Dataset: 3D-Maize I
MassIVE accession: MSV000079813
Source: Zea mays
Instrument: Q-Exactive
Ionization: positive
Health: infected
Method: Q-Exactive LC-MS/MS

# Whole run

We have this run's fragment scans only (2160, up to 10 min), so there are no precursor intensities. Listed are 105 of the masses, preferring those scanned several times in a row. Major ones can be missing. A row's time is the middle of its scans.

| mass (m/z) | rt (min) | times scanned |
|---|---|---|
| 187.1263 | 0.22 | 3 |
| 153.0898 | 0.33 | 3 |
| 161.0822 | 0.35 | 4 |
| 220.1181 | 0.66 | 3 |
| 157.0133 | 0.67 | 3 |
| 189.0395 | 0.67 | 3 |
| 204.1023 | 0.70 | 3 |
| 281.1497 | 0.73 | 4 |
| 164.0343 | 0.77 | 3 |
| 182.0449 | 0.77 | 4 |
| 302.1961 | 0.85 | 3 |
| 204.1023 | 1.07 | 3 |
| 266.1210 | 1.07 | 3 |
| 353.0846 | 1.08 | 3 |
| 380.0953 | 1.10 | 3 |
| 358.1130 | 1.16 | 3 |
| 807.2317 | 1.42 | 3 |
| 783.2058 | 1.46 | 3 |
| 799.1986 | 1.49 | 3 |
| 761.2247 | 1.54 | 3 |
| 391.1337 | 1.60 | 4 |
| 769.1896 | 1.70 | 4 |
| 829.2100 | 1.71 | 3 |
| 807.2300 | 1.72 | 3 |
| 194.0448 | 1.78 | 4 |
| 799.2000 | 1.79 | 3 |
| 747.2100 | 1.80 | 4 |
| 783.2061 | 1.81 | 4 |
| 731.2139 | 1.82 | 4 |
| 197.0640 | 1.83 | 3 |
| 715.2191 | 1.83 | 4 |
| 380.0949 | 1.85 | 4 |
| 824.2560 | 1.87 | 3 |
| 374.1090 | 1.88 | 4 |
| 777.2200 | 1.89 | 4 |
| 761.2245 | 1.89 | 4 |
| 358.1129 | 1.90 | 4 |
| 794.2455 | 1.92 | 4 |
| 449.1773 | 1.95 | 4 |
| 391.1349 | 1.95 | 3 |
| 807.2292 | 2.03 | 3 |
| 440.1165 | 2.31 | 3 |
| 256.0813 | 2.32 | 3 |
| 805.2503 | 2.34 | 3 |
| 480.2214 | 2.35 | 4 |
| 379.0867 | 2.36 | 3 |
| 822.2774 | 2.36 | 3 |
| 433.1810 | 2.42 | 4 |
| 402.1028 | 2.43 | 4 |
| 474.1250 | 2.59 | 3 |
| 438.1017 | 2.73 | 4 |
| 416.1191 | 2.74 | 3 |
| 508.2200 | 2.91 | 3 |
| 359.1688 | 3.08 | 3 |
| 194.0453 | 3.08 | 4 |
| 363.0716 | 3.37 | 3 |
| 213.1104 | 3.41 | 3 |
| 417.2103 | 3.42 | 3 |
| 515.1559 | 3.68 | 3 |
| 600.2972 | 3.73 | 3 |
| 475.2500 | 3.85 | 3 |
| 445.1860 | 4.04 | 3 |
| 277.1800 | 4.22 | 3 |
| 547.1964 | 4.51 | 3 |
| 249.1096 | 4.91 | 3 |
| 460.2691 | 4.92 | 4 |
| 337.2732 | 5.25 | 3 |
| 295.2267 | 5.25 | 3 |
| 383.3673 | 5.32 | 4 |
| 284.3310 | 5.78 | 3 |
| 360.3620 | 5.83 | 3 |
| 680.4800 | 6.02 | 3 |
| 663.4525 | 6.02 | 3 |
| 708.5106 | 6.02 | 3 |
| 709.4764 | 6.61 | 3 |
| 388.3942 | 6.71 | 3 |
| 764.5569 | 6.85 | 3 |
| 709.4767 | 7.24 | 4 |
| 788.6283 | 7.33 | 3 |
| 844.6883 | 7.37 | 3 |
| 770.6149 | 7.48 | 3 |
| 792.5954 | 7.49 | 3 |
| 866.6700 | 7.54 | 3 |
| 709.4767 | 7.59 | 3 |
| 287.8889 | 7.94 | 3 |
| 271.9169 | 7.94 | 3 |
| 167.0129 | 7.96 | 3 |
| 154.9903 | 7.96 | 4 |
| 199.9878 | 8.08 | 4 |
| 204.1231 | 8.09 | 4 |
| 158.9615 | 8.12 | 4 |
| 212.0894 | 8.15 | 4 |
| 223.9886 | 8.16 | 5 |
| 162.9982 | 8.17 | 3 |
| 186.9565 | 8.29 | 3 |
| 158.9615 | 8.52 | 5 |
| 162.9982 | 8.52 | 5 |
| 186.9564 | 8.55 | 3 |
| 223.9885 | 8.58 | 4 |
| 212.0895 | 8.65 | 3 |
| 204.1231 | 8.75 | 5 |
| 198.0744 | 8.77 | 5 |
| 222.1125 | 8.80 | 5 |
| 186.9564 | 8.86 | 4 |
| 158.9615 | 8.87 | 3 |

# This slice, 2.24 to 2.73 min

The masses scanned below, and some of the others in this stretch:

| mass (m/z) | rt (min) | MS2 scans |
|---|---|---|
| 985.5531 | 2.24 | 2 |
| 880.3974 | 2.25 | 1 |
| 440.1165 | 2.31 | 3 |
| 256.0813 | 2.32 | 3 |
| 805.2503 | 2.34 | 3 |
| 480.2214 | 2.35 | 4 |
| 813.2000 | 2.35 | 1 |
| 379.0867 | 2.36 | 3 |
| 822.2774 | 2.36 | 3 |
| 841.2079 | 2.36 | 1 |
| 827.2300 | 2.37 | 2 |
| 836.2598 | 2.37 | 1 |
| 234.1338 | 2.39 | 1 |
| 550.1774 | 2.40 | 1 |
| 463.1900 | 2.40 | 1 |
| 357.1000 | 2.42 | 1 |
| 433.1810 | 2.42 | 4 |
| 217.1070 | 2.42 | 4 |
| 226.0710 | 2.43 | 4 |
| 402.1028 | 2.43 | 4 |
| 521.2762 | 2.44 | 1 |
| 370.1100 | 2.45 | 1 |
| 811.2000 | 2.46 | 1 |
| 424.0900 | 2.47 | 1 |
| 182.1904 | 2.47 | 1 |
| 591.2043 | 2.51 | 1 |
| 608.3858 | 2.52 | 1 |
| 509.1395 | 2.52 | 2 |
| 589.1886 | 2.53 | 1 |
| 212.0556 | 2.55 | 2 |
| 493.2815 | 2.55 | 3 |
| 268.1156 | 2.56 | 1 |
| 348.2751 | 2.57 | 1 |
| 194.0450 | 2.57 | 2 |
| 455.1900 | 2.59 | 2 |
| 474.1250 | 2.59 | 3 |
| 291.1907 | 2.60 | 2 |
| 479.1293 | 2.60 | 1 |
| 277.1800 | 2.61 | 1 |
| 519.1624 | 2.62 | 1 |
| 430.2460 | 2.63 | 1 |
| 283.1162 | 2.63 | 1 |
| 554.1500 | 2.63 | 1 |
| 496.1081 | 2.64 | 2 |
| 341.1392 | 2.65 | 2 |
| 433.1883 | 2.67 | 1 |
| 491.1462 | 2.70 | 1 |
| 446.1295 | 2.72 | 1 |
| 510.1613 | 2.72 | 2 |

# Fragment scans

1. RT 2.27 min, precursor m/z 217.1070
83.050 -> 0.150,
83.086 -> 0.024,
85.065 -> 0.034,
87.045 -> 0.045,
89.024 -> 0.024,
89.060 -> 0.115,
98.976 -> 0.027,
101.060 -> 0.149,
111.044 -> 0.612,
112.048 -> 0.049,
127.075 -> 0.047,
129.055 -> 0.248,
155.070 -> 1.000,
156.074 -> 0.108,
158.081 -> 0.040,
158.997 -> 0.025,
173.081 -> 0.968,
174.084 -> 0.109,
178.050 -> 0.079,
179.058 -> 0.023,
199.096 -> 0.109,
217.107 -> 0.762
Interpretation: Tentatively Lactone G (AA-DEG), O=C1CCCCC(=O)OCCOCCO1 or a related isomer (C10H16O5, [M+H]+). (p = 0.63).
Structure candidates for C10H16O5 [M+H]+, most likely first:
  Lactone G (AA-DEG), O=C1CCCCC(=O)OCCOCCO1 0.31
  not listed 0.69
Assigned peaks:
  83.050 C5H7O+
  87.045 C4H7O2+
  89.060 C4H9O2+
  101.060 C5H9O2+
  111.044 C6H7O2+
  127.075 C7H11O2+ loss of C3H6O3
  129.055 C6H9O3+ loss of C4H8O2
  155.070 C8H11O3+ loss of C2H6O2
  173.081 C8H13O4+ loss of C2H4O
  199.096 C10H15O4+ loss of H2O
  217.107 C10H17O5+ (precursor)

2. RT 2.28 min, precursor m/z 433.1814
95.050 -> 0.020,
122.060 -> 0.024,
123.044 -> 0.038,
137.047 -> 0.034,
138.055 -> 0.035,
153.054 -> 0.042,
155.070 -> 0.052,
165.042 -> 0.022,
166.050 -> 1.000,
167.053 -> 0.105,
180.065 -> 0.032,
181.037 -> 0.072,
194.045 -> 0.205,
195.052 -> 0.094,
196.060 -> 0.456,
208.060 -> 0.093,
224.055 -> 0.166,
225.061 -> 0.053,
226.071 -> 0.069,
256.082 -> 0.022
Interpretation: Ion C18H29N2O10+, likely [M+NH4]+ of C18H25NO10; structure open. (p = 0.81).
Assigned peaks:
  153.054 C8H9O3+
  155.070 C8H11O3+
  166.050 C8H8NO3+
  194.045 C9H8NO4+
  196.060 C9H10NO4+
  208.060 C10H10NO4+
  224.055 C10H10NO5+
  226.071 C10H12NO5+

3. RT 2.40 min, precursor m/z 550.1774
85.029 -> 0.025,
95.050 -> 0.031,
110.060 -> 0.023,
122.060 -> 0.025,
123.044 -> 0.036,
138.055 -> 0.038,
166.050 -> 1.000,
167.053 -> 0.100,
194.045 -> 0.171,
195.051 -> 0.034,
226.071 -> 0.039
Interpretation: The ion is C22H32NO15+. (p = 0.99). Likely class: Benzoxazines.
Assigned peaks:
  166.050 C8H8NO3+
  194.045 C9H8NO4+

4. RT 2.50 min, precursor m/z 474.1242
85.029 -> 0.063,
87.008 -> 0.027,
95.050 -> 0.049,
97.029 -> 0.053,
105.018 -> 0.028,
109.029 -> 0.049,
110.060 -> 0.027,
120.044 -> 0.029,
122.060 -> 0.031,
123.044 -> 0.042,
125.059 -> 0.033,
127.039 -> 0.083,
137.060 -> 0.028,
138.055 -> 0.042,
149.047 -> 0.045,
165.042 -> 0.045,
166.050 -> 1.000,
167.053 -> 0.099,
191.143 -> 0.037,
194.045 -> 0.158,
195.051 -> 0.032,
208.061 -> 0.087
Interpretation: The ion is C19H24NO13+. (p = 0.99). Likely class: Organooxygen compounds.
Assigned peaks:
  85.029 C4H5O2+
  95.050 C6H7O+
  97.029 C5H5O2+
  109.029 C6H5O2+
  123.044 C7H7O2+
  127.039 C6H7O3+
  138.055 C7H8NO2+
  166.050 C8H8NO3+
  194.045 C9H8NO4+
  208.061 C10H10NO4+

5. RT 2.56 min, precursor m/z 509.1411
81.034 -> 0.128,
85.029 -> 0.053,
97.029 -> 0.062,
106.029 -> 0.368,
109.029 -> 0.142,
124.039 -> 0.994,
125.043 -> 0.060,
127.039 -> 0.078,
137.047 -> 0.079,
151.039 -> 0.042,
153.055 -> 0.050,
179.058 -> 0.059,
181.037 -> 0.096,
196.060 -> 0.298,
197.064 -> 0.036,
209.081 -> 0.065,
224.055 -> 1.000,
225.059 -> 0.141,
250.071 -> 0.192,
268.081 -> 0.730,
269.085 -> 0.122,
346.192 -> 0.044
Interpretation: By mass alone: 85.029 C4H5O2+, 81.034 C5H5O+. Ranked ion formulas (unconfirmed): C22H25N2O12+ 0.11. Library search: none.

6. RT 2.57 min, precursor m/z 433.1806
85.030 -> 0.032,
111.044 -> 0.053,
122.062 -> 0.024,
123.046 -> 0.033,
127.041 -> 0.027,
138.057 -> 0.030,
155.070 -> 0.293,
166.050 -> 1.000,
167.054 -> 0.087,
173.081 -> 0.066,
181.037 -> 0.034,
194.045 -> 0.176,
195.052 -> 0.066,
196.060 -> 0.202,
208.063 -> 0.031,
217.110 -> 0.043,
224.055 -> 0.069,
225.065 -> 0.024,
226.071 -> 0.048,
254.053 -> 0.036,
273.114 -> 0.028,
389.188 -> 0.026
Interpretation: Ion C18H29N2O10+, likely [M+NH4]+ of C18H25NO10; structure open. This scan alone may not settle the call. (p = 0.75).
Assigned peaks:
  111.044 C6H7O2+
  155.070 C8H11O3+
  166.050 C8H8NO3+
  173.081 C8H13O4+
  194.045 C9H8NO4+
  196.060 C9H10NO4+
  224.055 C10H10NO5+
  226.071 C10H12NO5+

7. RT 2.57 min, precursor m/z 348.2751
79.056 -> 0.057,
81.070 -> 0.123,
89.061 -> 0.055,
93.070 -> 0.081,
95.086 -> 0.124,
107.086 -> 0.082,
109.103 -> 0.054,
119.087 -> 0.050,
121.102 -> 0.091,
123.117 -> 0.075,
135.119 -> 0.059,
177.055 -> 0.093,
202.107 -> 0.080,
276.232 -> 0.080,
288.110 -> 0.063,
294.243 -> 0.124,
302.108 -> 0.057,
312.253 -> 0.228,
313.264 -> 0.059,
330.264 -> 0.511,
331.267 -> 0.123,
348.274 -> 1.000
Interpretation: Ion C18H38NO5+, likely [M+H]+ of C18H37NO5; structure open. (p = 0.94).
Assigned peaks:
  81.070 C6H9+
  93.070 C7H9+
  95.086 C7H11+
  107.086 C8H11+
  121.102 C9H13+
  123.117 C9H15+
  276.232 C18H30NO+
  294.243 C18H32NO2+ loss of 3 H2O
  312.253 C18H34NO3+ loss of 2 H2O
  330.264 C18H36NO4+ loss of H2O
  348.274 C18H38NO5+ (precursor)

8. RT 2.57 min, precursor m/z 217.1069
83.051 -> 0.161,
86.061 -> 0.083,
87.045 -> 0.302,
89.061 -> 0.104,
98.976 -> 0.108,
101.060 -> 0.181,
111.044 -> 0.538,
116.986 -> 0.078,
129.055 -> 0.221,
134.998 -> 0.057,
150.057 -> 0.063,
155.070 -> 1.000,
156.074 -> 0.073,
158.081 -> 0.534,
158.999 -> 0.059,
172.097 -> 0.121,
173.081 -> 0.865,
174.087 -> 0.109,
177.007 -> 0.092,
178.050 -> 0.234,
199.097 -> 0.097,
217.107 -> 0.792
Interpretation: Tentative composition C10H17O5+. This scan alone may not settle the call. (p = 0.78).
Assigned peaks:
  87.045 C4H7O2+
  101.060 C5H9O2+
  111.044 C6H7O2+
  129.055 C6H9O3+ loss of C4H8O2
  155.070 C8H11O3+ loss of C2H6O2
  173.081 C8H13O4+ loss of C2H4O
  199.097 C10H15O4+ loss of H2O
  217.107 C10H17O5+ (precursor)

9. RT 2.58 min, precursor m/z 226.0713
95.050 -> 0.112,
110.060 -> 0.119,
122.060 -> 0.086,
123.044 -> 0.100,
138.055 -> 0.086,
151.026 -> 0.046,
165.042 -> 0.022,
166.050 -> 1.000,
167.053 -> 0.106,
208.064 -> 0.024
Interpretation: [M+H]+ of C10H11NO5; best candidate, uncertain: HDMBOA, COc1ccc2c(c1)OC(O)C(=O)N2OC. (p = 0.66).
Structure candidates for C10H11NO5 [M+H]+, most likely first:
  HDMBOA, COc1ccc2c(c1)OC(O)C(=O)N2OC 0.66
  4-hydroxy-2,7-dimethoxy-1,4-benzoxazin-3-one, COc1ccc2c(c1)OC(OC)C(=O)N2O 0.04
  COC(=O)C(=O)Nc1cc(OC)ccc1O (in silico) 0.03
  not listed 0.27
Assigned peaks:
  95.050 C6H7O+
  110.060 C6H8NO+
  122.060 C7H8NO+
  123.044 C7H7O2+
  138.055 C7H8NO2+ loss of C3H4O3
  166.050 C8H8NO3+ loss of C2H4O2

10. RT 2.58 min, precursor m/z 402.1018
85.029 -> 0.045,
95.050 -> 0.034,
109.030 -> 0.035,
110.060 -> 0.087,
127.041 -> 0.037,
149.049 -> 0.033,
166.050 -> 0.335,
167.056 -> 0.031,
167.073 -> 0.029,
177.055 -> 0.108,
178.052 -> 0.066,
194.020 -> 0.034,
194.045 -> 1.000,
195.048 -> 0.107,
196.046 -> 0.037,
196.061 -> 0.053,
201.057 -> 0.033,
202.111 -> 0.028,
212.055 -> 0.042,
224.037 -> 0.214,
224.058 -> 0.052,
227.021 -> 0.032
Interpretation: Ion C16H20NO11+, likely [M+H]+ of C16H19NO11; structure open. This scan alone may not settle the call. (p = 0.91).
Assigned peaks:
  85.029 C4H5O2+
  110.060 C6H8NO+
  166.050 C8H8NO3+
  177.055 C10H9O3+
  194.045 C9H8NO4+
  196.061 C9H10NO4+

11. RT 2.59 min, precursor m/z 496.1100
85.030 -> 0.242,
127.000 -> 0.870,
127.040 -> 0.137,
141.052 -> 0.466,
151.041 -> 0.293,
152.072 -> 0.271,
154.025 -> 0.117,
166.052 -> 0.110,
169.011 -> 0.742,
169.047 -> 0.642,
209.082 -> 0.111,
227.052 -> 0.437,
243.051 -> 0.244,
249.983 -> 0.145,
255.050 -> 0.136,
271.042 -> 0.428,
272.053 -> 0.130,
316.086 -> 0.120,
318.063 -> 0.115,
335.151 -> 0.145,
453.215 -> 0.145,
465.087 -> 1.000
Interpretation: By mass alone: 127.040 C6H7O3+. No formula scored well. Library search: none.

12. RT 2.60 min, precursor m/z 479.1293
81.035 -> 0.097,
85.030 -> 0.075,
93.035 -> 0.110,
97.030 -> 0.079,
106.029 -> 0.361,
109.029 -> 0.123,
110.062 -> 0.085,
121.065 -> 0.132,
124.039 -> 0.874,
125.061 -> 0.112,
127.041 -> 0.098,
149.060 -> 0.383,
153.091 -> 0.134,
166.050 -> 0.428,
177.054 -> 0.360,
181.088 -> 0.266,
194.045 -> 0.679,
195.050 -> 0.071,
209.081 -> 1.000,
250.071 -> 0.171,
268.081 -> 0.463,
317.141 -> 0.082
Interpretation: By mass alone: 97.030 C5H5O2+, 93.035 C6H5O+, 81.035 C5H5O+. Ranked ion formulas (unconfirmed): C21H23N2O11+ 0.26. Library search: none.

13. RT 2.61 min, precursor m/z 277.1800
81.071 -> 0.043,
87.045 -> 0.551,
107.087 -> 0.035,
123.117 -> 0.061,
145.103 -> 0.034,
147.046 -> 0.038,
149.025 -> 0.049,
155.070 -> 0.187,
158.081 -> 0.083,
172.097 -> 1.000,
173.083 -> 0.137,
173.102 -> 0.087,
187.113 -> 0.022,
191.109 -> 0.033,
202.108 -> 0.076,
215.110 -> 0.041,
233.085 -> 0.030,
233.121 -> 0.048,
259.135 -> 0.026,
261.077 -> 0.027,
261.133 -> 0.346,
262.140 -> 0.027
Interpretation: Tentative composition C17H25O3+. The call may need more than this one scan. Much of the strong signal is not assigned to this ion.

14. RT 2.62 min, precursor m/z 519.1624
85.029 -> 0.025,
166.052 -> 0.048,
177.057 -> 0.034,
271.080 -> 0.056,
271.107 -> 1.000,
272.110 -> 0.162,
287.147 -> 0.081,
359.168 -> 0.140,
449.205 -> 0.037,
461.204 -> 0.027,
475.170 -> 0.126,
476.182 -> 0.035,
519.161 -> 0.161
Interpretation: Ion C24H27N2O11+, likely [M+H]+ of C24H26N2O11; structure open. (p = 0.85).
Assigned peaks:
  271.080 C7H15N2O9+
  271.107 C15H15N2O3+
  475.170 C23H27N2O9+ loss of CO2
  519.161 C24H27N2O11+ (precursor)

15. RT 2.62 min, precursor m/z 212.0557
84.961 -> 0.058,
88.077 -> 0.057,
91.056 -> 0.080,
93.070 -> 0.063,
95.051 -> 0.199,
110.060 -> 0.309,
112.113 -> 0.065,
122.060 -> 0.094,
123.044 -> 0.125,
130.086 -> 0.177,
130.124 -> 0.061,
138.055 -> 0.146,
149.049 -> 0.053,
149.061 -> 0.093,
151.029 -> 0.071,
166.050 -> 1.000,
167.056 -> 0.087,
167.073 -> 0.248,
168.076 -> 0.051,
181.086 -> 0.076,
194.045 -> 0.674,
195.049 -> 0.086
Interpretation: Likely DIMBOA, COc1ccc2c(c1)OC(O)C(=O)N2O (C9H9NO5, [M+H]+). (p = 0.76).
Structure candidates for C9H9NO5 [M+H]+, most likely first:
  DIMBOA, COc1ccc2c(c1)OC(O)C(=O)N2O 0.76
  not listed 0.24
Assigned peaks:
  91.056 C7H7+
  93.070 C7H9+
  110.060 C6H8NO+
  122.060 C7H8NO+ loss of C2H2O4
  123.044 C7H7O2+ loss of C2H3NO3
  138.055 C7H8NO2+ loss of C2H2O3
  166.050 C8H8NO3+ loss of CH2O2
  194.045 C9H8NO4+ loss of H2O

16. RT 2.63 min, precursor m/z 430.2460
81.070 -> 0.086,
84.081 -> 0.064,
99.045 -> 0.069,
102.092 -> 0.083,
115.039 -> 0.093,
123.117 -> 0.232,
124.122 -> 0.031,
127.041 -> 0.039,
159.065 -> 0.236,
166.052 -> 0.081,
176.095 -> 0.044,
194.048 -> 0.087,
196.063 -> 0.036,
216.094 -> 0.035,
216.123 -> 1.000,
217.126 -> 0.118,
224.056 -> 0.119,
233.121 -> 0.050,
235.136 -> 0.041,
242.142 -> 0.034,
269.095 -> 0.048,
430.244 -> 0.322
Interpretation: Likely COC(=O)CCC(=O)OCCN1C(C)(C)CC(OC(=O)CCC(=O)OC)CC1(C)C (C21H35NO8, [M+H]+). (p = 0.76).
Structure candidates for C21H35NO8 [M+H]+, most likely first:
  COC(=O)CCC(=O)OCCN1C(C)(C)CC(OC(=O)CCC(=O)OC)CC1(C)C 0.76
  not listed 0.24
Assigned peaks:
  81.070 C6H9+
  84.081 C5H10N+ tetrahydropyridinium (piperidine type)
  99.045 C5H7O2+
  102.092 C5H12NO+
  115.039 C5H7O3+ (*C(=O)CCC(=O)OC)
  123.117 C9H15+
  159.065 C7H11O4+ (*CCOC(=O)CCC(=O)OC)
  216.123 C10H18NO4+
  224.056 C10H10NO5+
  430.244 C21H36NO8+ (precursor)

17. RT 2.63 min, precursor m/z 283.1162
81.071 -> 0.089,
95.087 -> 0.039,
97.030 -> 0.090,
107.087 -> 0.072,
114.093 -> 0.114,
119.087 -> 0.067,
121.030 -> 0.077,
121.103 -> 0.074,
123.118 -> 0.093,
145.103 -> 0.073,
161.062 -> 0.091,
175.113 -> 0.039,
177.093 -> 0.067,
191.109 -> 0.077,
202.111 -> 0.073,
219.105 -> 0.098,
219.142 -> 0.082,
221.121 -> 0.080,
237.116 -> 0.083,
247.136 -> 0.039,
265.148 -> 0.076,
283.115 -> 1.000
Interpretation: By mass alone: 123.118 C9H15+, 95.087 C7H11+. No formula scored well. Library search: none.

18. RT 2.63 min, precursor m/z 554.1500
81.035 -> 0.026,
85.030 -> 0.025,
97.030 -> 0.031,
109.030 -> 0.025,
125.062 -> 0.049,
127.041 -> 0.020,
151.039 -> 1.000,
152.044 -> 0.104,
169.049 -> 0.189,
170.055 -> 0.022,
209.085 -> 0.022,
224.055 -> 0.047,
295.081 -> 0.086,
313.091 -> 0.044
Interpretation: Tentative composition C24H28NO14+. (p = 0.79).
Assigned peaks:
  151.039 C8H7O3+
  169.049 C8H9O4+
  224.055 C10H10NO5+
  295.081 C14H15O7+
  313.091 C14H17O8+

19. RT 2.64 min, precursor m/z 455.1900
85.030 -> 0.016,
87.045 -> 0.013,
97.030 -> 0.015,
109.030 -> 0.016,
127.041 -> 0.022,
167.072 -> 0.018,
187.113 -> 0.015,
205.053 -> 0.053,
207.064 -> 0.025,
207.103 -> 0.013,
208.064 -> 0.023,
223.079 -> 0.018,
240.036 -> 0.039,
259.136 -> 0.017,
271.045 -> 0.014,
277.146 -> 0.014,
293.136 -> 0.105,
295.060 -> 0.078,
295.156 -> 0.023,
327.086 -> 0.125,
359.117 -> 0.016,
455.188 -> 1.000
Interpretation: Tentative composition C20H32NaO10+. Another ion of the same compound would help confirm this.

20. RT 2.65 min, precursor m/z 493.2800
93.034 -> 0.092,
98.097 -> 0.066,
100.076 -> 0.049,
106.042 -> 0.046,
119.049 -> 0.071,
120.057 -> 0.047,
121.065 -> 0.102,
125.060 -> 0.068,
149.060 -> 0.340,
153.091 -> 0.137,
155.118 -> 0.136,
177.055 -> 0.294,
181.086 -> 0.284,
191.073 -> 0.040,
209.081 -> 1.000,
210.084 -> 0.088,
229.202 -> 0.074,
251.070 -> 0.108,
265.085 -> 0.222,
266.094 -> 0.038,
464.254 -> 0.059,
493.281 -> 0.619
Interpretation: Ion C28H37N4O4+, likely [M+H]+ of C28H36N4O4; structure open. This scan alone may not settle the call. (p = 0.81).
Structure candidates for C28H36N4O4 [M+H]+, most likely first:
  O=C1C2c3cc(ccc3OC2c2ccc(O)cc2)C2CC(O)=NCCCN1CCCCNCCCN2 0.28
  O=C1CC2NCCCNCCCCN(CCCN1)C(=O)C=Cc1ccc(O)c(c1)Oc1ccc2cc1 0.10
  O=C1CC2NCCCNCCCCN(CCCN1)C(=O)C1c3c(cccc32)OC1c1ccc(O)cc1 0.09
  O=C1CC2NCCCCNCCCN(CCCN1)C(=O)C1c3cc2ccc3OC1c1ccc(O)cc1 0.05
  not listed 0.48
Assigned peaks:
  93.034 C6H5O+
  98.097 C6H12N+
  100.076 C5H10NO+
  119.049 C8H7O+
  121.065 C8H9O+
  125.060 C7H9O2+
  149.060 C9H9O2+
  153.091 C9H13O2+
  155.118 C8H15N2O+
  177.055 C10H9O3+
  181.086 C10H13O3+
  209.081 C11H13O4+
  229.202 C11H25N4O+
  464.254 C27H34N3O4+ loss of CH3N
  493.281 C28H37N4O4+ (precursor)

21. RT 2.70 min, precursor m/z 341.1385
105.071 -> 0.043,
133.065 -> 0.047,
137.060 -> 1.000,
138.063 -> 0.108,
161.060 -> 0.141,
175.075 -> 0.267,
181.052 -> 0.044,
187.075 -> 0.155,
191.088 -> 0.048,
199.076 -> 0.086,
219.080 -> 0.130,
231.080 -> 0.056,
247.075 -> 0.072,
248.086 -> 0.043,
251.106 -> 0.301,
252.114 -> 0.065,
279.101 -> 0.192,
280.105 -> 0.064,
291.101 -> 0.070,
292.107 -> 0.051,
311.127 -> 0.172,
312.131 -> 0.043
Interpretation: The ion is C20H21O5+. (p = 1.00).
Structure candidates for C20H22O6 [M+H-H2O]+, most likely first:
  Dehydrodiconiferyl alcohol, COc1cc(C2Oc3c(OC)cc(C=CCO)cc3C2CO)ccc1O 0.09
  COc1cc(C2Oc3cc(C=CCO)cc(OC)c3C2CO)ccc1O 0.03
  not listed 0.88
Assigned peaks:
  133.065 C9H9O+
  137.060 C8H9O2+
  161.060 C10H9O2+
  175.075 C11H11O2+
  187.075 C12H11O2+
  199.076 C13H11O2+
  219.080 C16H11O+
  231.080 C17H11O+
  247.075 C17H11O2+
  251.106 C17H15O2+ loss of C3H6O3
  279.101 C18H15O3+ loss of C2H6O2
  291.101 C19H15O3+
  311.127 C19H19O4+ loss of CH2O

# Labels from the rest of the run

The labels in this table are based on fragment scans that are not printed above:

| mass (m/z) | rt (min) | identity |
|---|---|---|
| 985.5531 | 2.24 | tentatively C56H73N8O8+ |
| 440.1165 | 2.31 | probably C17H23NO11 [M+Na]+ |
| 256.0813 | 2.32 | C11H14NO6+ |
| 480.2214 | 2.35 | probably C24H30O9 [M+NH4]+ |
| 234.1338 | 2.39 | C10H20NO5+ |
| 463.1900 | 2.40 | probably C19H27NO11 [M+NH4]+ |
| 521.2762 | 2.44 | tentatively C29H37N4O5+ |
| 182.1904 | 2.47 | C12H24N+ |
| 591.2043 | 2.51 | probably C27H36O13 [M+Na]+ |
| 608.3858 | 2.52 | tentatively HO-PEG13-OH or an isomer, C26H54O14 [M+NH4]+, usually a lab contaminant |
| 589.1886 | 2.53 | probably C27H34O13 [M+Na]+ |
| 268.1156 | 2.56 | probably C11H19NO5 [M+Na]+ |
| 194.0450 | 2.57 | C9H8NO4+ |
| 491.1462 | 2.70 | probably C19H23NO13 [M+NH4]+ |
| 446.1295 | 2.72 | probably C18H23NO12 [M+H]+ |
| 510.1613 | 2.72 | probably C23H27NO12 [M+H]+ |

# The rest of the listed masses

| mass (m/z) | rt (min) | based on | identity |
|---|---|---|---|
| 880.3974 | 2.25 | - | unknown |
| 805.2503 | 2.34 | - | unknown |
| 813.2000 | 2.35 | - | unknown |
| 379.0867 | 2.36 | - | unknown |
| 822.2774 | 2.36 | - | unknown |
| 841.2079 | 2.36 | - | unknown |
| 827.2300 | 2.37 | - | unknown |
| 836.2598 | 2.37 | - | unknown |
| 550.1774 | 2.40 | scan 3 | C22H32NO15+ |
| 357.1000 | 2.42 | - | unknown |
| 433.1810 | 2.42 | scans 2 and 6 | probably C18H25NO10 [M+NH4]+ |
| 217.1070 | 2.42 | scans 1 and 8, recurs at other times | tentatively Lactone G (AA-DEG) or an isomer, C10H16O5 [M+H]+, usually a lab contaminant (perhaps background, or a peak's tail) |
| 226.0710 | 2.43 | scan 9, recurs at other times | tentatively HDMBOA, C10H11NO5 [M+H]+ (perhaps background, or a peak's tail) |
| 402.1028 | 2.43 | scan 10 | probably C16H19NO11 [M+H]+ |
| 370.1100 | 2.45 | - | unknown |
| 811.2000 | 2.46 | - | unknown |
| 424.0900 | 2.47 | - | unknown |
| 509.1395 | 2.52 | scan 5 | unknown |
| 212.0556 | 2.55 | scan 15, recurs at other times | likely DIMBOA, C9H9NO5 [M+H]+ (perhaps background, or a peak's tail) |
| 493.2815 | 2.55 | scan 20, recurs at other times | probably C28H36N4O4 [M+H]+ (perhaps background, or a peak's tail) |
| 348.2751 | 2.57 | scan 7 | probably C18H37NO5 [M+H]+ |
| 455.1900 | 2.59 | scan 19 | tentatively C20H32NaO10+ |
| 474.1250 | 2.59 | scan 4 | C19H24NO13+ |
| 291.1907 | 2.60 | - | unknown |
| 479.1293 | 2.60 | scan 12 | unknown |
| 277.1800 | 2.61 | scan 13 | tentatively C17H25O3+ (the spectrum may be mixed) |
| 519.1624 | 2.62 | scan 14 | probably C24H26N2O11 [M+H]+ |
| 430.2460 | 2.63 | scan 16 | likely COC(=O)CCC(=O)OCCN1C(C)(C)CC(OC(=O)CCC(=O)OC)CC1(C)C, C21H35NO8 [M+H]+, usually a lab contaminant |
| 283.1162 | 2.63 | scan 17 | unknown |
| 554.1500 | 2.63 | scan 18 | tentatively C24H28NO14+ |
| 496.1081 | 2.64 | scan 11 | unknown |
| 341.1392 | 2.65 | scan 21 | C20H21O5+ |
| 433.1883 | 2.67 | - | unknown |